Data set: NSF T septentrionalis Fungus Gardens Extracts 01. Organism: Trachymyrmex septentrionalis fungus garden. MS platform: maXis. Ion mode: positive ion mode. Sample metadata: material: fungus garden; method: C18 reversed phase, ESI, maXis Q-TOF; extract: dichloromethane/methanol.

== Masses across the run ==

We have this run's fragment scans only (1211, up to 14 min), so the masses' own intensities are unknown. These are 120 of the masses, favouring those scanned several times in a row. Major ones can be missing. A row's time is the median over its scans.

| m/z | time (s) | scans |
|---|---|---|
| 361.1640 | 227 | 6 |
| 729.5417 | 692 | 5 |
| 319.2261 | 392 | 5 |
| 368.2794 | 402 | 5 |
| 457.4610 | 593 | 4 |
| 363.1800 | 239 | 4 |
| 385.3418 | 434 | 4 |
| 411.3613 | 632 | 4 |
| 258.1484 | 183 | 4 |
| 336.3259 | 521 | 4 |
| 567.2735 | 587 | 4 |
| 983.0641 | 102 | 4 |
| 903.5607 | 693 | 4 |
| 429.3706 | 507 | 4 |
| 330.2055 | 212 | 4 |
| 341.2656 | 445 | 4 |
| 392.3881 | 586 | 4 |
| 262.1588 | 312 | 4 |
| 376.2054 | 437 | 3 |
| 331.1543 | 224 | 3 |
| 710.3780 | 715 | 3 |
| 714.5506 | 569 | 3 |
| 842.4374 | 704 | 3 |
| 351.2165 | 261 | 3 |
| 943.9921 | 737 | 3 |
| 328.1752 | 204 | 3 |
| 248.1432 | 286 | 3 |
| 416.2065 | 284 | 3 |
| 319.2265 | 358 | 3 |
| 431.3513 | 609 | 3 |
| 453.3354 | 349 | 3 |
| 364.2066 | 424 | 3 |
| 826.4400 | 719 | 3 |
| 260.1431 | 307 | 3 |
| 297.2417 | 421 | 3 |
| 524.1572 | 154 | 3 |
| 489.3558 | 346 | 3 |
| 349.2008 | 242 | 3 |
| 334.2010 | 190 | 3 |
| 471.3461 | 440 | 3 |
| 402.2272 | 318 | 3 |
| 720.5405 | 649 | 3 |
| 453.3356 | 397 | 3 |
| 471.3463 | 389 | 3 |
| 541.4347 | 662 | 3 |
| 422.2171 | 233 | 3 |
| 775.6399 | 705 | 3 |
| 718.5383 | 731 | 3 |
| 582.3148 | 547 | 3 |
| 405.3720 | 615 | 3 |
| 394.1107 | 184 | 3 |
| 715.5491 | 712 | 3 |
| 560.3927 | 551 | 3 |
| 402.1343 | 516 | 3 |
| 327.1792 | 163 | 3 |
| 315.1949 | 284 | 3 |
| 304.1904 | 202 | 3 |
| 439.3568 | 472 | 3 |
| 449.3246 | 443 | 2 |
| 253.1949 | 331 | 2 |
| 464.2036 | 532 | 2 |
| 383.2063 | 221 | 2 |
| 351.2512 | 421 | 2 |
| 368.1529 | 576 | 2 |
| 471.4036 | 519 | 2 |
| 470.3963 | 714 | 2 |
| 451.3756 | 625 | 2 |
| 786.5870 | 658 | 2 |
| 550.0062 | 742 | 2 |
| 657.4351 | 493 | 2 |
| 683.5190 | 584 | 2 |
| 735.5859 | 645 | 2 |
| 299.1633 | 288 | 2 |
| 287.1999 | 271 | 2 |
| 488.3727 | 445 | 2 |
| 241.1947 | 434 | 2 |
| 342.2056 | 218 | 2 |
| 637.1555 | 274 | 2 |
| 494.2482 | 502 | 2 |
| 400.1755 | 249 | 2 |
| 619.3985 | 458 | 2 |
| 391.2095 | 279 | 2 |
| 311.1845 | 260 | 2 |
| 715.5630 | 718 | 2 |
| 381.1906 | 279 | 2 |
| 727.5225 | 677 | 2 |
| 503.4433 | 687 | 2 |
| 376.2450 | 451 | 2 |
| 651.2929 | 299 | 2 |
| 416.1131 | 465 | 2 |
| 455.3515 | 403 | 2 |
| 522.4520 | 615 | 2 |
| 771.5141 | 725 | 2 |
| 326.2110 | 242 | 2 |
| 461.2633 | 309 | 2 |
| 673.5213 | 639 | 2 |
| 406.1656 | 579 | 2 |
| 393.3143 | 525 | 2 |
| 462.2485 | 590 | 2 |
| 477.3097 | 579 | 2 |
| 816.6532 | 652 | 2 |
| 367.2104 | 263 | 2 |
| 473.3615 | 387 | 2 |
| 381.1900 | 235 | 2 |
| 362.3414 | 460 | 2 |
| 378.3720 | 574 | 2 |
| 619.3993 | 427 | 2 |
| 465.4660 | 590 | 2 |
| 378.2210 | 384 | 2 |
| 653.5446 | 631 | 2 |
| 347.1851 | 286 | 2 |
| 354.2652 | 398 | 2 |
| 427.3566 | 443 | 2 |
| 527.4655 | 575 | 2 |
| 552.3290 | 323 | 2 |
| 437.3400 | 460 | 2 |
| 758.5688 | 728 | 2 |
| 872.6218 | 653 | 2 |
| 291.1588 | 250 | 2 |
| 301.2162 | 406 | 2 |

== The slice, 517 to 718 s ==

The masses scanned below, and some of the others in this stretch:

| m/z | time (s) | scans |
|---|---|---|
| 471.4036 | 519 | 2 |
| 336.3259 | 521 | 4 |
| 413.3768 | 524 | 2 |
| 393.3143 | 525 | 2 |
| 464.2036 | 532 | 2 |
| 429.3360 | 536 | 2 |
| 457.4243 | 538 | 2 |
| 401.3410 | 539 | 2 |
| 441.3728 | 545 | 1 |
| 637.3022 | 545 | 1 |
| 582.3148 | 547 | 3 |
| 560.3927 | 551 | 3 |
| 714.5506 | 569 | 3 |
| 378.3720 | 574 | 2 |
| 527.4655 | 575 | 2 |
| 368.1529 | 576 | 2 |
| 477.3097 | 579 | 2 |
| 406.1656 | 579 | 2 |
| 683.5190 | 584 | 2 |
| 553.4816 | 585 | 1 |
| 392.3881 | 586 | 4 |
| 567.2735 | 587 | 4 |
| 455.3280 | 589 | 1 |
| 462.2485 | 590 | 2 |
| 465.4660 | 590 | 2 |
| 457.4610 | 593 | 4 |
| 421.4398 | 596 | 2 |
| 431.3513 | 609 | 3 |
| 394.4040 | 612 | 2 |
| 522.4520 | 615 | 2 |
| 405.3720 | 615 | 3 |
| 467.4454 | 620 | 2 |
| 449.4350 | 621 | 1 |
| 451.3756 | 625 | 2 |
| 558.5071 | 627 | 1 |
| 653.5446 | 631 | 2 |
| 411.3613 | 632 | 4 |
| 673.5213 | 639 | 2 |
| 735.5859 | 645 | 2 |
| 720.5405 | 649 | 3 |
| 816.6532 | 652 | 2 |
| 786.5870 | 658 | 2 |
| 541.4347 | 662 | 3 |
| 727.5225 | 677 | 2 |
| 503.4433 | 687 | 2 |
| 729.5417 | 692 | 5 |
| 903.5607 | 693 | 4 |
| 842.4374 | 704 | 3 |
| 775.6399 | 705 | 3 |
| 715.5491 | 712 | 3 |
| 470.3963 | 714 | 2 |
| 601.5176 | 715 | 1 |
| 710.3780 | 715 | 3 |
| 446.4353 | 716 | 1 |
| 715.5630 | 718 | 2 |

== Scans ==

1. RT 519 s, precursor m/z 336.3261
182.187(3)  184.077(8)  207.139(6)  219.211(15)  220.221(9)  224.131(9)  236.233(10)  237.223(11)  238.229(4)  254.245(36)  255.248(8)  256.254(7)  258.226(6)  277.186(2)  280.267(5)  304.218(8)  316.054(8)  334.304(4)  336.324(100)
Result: Ion formula C22H42NO+; adduct and structure open. This scan alone may not settle the call.

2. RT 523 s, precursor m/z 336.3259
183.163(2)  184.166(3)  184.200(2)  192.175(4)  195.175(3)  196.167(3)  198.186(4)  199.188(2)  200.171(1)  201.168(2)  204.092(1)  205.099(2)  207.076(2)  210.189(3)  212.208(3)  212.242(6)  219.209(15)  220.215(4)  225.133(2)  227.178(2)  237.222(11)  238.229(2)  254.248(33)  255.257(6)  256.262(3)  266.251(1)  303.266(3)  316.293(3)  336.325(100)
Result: Ion formula C22H42NO+; adduct and structure open. This scan alone may not settle the call. Confidence 0.91.
Fragment ions:
- 192.175 = C13H22N+
- 198.186 = C12H24NO+
- 254.248 = C16H32NO+
- 256.262 = C16H34NO+
- 336.325 = C22H42NO+ precursor

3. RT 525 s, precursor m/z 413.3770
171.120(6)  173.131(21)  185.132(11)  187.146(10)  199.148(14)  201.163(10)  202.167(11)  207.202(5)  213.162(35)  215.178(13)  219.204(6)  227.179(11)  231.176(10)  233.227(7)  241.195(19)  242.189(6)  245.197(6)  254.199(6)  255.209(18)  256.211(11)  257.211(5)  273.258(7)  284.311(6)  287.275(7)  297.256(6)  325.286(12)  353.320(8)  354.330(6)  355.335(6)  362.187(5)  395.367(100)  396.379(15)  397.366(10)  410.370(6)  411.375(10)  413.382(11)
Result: Ion formula C29H49O+; adduct and structure open. Confidence 0.99.
Fragment ions:
- 185.132 = C14H17+
- 199.148 = C15H19+
- 201.163 = C15H21+
- 227.179 = C17H23+
- 233.227 = C17H29+
- 241.195 = C18H25+
- 273.258 = C20H33+
- 297.256 = C22H33+
- 353.320 = C26H41+
- 355.335 = C26H43+
- 395.367 = C29H47+
- 413.382 = C29H49O+ precursor

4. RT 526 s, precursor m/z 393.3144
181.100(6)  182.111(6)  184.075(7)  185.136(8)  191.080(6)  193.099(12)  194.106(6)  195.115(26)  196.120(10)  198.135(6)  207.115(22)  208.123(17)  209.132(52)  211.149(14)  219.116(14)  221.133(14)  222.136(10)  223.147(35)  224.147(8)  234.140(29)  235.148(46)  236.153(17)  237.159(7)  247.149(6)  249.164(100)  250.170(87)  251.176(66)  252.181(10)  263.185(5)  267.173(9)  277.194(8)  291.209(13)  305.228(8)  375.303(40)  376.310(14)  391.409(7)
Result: Best ion formula, uncertain: C28H41O+. Confidence 0.86.
Fragment ions:
- 181.100 = C14H13+
- 209.132 = C16H17+
- 211.149 = C16H19+
- 223.147 = C17H19+
- 234.140 = C18H18+•
- 235.148 = C18H19+
- 249.164 = C19H21+
- 250.170 = C19H22+•
- 267.173 = C19H23O+
- 277.194 = C21H25+
- 291.209 = C22H27+
- 375.303 = C28H39+

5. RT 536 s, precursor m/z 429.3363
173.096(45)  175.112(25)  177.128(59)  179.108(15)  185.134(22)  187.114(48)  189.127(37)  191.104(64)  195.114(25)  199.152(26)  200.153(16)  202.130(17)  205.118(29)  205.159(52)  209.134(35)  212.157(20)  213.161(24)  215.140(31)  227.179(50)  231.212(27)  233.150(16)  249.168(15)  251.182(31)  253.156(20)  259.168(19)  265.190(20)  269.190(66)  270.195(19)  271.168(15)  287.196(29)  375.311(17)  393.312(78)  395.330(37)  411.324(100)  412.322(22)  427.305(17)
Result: Ion formula C28H45O3+; adduct and structure open.

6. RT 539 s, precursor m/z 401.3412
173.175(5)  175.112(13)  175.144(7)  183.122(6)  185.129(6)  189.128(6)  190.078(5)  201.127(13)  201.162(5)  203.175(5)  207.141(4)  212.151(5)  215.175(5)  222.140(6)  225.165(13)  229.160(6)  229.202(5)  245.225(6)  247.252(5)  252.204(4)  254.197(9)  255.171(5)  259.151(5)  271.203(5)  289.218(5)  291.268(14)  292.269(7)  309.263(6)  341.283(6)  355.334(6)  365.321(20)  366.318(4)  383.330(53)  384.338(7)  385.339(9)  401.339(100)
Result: Ion formula C27H45O2+; adduct and structure open. Confidence 1.00.
Fragment ions:
- 175.112 = C12H15O+
- 189.128 = C13H17O+
- 201.127 = C14H17O+
- 291.268 = C20H35O+
- 341.283 = C24H37O+
- 355.334 = C26H43+
- 365.321 = C27H41+
- 383.330 = C27H43O+
- 384.338 = C27H44O+•
- 401.339 = C27H45O2+ precursor
Candidates for C27H44O2 [M+H]+, with the chance of each:
- 46% alfacalcidol, C=C1C(=CC=C2CCCC3(C)C2CCC3C(C)CCCC(C)C)CC(O)CC1O
- 10% Calcidiol, C=C1CCC(O)CC1=CC=C1CCCC2(C)C1CCC2C(C)CCCC(C)(C)O
- 8% cholesta-5,7-dien-3beta,25-diol, CC(CCCC(C)(C)O)C1CCC2C3=CC=C4CC(O)CCC4(C)C3CCC21C
- 36% something else

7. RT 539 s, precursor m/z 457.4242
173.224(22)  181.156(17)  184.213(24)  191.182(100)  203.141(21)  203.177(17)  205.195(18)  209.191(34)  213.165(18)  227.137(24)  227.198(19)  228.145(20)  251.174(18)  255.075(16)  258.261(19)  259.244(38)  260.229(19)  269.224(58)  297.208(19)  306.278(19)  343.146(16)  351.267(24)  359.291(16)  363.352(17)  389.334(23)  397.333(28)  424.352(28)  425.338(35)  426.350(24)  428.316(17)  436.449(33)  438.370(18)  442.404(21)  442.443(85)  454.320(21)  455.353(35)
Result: Best ion formula, uncertain: C28H57O4+. This scan alone may not settle the call. Much of the strong signal is not assigned to this ion.

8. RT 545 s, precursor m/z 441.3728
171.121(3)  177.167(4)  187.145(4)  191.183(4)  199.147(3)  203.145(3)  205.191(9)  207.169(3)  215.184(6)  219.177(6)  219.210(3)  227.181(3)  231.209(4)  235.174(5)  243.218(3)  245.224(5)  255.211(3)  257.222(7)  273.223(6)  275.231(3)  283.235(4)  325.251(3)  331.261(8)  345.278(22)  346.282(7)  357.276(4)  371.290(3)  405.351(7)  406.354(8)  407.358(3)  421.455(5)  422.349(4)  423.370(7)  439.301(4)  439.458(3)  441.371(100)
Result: Best ion formula, uncertain: C30H49O2+.

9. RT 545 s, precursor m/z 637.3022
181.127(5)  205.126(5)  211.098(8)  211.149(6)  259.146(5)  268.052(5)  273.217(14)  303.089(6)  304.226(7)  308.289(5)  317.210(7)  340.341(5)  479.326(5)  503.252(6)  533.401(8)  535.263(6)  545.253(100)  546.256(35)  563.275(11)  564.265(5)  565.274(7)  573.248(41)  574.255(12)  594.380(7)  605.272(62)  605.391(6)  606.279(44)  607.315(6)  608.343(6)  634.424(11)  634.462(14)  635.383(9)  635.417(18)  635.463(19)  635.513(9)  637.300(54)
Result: Best ion formula, uncertain: C37H41N4O6+.

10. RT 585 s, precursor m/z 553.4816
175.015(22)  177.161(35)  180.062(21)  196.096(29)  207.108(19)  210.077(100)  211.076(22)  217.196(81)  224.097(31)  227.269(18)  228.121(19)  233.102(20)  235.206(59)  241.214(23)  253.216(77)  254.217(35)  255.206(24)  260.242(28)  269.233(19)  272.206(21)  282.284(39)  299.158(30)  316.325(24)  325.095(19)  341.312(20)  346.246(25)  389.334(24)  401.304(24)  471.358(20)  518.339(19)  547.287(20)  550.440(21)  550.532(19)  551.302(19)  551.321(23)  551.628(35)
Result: Best ion formula, uncertain: C34H65O5+. Much of the strong signal is not assigned to this ion.

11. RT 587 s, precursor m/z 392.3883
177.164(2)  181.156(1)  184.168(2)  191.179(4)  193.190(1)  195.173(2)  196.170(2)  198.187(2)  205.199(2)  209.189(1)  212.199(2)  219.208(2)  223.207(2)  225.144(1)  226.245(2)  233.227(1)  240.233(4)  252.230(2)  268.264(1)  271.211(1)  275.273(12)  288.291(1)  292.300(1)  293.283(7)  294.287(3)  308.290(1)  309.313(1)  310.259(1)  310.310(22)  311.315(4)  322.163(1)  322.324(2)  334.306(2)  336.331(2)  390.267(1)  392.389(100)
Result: Ion C26H50NO+, likely [M+H]+ of C26H49NO; structure open. Confidence 0.92.
Fragment ions:
- 177.164 = C13H21+
- 191.179 = C14H23+
- 195.173 = C13H23O+
- 196.170 = C12H22NO+
- 233.227 = C17H29+
- 240.233 = C15H30NO+
- 268.264 = C17H34NO+
- 275.273 = C20H35+
- 292.300 = C20H38N+
- 293.283 = C20H37O+
- 310.310 = C20H40NO+
- 392.389 = C26H50NO+ precursor

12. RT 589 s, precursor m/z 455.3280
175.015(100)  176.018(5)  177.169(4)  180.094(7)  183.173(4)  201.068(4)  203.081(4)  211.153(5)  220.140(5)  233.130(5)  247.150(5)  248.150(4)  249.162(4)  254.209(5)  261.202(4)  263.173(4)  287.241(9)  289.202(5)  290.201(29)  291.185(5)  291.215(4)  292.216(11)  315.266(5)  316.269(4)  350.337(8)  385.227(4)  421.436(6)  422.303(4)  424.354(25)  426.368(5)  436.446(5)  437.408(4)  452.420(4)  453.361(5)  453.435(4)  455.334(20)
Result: Best ion formula, uncertain: C26H48O4P+. Confidence 0.59.
Fragment ions:
- 175.015 = C6H8O4P+
- 201.068 = C9H14O3P+
- 233.130 = C11H22O3P+
Candidates for C26H47O4P [M+H]+, with the chance of each:
- 29% bis(8-methylnonyl) phenyl phosphate, CC(C)CCCCCCCOP(=O)(OCCCCCCCC(C)C)Oc1ccccc1
- 5% didecyl phenyl phosphate, CCCCCCCCCCOP(=O)(OCCCCCCCCCC)Oc1ccccc1
- 4% dodecyl octyl phenyl phosphate, CCCCCCCCCCCCOP(=O)(OCCCCCCCC)Oc1ccccc1
- 3% (4-hydroxyphenyl) bis(8-methylnonyl) phosphite, CC(C)CCCCCCCOP(OCCCCCCCC(C)C)Oc1ccc(O)cc1
- 59% something else

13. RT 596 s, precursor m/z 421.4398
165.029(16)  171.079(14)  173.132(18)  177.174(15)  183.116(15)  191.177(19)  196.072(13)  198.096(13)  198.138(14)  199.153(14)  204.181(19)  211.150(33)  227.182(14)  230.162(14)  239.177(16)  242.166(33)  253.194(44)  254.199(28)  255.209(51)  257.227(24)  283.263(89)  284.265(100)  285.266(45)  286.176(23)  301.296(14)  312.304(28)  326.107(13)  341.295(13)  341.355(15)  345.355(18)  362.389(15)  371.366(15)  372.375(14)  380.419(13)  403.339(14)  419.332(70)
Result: Formula: undetermined. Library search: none.

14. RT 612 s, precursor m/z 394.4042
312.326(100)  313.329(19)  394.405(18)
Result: Ion C26H52NO+, likely [M+H]+ of C26H51NO; structure open. Confidence 0.94.
Fragment ions:
- 312.326 = C20H42NO+
- 394.405 = C26H52NO+ precursor
Candidates for C26H51NO [M+H]+, with the chance of each:
- 17% CCCCCCCCCCCCCCCCCCCC(=O)NC1CCCCC1 (in silico)
- 83% something else

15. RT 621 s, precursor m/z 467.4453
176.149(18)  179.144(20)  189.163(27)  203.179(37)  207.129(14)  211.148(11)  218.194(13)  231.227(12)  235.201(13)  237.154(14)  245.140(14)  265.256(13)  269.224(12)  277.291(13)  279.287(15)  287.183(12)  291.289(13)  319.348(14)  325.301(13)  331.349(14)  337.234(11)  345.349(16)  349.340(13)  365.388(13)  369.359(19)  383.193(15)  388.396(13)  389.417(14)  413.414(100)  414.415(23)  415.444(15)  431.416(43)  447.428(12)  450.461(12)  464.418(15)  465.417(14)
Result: Best ion formula, uncertain: C30H59O3+. Much of the strong signal is not assigned to this ion.

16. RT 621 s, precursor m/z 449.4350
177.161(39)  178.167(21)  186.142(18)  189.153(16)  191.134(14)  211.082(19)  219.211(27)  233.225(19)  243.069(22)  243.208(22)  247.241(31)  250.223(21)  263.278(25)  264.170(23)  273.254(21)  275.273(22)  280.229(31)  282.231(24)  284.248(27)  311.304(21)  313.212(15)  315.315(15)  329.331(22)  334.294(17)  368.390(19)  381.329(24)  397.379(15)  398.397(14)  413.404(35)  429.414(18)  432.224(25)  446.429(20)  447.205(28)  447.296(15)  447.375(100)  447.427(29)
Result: Best ion formula, uncertain: C30H57O2+. Another ion of the same compound would help confirm this. Much of the strong signal is not assigned to this ion.

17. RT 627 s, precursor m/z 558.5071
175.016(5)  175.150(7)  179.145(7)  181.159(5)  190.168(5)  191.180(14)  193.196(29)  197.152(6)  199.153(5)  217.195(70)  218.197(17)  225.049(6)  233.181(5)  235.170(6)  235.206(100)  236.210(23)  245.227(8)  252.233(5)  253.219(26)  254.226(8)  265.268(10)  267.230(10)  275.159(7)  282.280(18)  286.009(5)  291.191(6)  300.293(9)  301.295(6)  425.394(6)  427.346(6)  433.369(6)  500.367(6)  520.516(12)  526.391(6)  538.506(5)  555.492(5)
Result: Best ion formula, uncertain: C33H68NO5+. This scan alone may not settle the call. Confidence 0.77.
Fragment ions:
- 181.159 = C12H21O+
- 193.196 = C14H25+
- 217.195 = C16H25+
- 235.170 = C15H23O2+
- 235.206 = C16H27O+
- 245.227 = C18H29+
- 282.280 = C18H36NO+

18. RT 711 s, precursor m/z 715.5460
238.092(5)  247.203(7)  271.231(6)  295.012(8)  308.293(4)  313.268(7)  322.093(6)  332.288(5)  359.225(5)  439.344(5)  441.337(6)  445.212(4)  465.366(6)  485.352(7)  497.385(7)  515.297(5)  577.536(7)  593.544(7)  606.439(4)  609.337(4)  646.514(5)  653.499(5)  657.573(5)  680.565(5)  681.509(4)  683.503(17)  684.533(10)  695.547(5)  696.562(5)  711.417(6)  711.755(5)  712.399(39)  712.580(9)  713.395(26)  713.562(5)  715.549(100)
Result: Best ion formula, uncertain: C42H76NaO7+. Another ion of the same compound would help confirm this.

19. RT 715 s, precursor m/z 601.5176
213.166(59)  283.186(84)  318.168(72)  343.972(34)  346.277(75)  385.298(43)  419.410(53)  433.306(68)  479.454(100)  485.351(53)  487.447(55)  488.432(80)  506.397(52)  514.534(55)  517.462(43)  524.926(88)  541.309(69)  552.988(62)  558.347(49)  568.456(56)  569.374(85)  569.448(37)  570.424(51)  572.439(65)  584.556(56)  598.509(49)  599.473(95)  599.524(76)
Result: Best ion formula, uncertain: C37H70NaO4+. Another ion of the same compound would help confirm this. Much of the strong signal is not assigned to this ion.

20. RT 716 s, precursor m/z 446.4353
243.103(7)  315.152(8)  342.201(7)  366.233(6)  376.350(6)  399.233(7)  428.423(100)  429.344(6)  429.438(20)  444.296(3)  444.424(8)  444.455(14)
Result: Best ion formula, uncertain: C30H56NO+. Confidence 0.88.
Fragment ions:
- 428.423 = C30H54N+
Candidates for C30H55NO [M+H]+, with the chance of each:
- 11% 18-(2-isocyanoundecoxy)octadeca-6,9-diene, [C-]#[N+]C(CCCCCCCCC)COCCCCCCCCC=CCC=CCCCCC
- 89% something else

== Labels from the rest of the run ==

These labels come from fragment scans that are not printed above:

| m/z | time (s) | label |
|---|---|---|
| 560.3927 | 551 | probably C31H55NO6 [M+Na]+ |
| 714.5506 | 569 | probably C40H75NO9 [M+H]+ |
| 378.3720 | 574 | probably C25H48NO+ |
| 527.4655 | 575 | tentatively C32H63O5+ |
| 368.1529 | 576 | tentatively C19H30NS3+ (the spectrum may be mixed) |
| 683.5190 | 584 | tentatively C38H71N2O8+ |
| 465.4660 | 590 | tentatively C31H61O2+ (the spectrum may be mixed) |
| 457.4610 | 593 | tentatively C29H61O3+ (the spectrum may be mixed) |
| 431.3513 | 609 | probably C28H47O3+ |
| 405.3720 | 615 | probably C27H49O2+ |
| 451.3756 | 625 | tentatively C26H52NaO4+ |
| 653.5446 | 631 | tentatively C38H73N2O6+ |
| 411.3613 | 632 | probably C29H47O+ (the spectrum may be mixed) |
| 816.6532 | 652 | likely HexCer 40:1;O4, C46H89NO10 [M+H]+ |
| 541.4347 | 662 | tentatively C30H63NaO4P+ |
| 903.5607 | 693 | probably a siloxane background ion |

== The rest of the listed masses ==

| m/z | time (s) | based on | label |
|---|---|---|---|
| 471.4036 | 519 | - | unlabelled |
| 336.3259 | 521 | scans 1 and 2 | probably C22H42NO+ |
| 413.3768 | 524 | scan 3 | C29H49O+ |
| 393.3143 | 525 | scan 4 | tentatively C28H41O+ |
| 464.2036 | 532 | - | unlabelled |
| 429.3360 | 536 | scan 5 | probably C28H45O3+ |
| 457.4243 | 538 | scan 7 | tentatively C28H57O4+ (the spectrum may be mixed) |
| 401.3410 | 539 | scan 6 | C27H45O2+ |
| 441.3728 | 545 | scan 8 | tentatively C30H49O2+ |
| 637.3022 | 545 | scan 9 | tentatively C37H41N4O6+ |
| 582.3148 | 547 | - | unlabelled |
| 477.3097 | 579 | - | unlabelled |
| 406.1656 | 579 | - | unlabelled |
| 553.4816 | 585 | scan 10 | tentatively C34H65O5+ (the spectrum may be mixed) |
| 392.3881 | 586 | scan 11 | probably C26H49NO [M+H]+ |
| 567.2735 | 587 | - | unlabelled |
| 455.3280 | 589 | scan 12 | tentatively C26H48O4P+ |
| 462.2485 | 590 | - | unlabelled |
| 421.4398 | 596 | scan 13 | unlabelled |
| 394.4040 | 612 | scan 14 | probably C26H51NO [M+H]+ |
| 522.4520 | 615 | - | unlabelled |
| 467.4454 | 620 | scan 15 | tentatively C30H59O3+ (the spectrum may be mixed) |
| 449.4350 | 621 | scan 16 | tentatively C30H57O2+ (the spectrum may be mixed) |
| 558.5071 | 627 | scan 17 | tentatively C33H68NO5+ |
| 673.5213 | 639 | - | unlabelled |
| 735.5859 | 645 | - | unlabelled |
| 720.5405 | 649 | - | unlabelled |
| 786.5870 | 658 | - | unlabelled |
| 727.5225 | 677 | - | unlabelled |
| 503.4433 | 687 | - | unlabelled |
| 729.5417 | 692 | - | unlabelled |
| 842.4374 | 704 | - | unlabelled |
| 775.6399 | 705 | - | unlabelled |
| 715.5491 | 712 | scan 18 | tentatively C42H76NaO7+ |
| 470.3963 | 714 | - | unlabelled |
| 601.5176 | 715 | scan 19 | tentatively C37H70NaO4+ (the spectrum may be mixed) |
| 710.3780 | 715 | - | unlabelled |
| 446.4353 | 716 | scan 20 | tentatively C30H56NO+ |
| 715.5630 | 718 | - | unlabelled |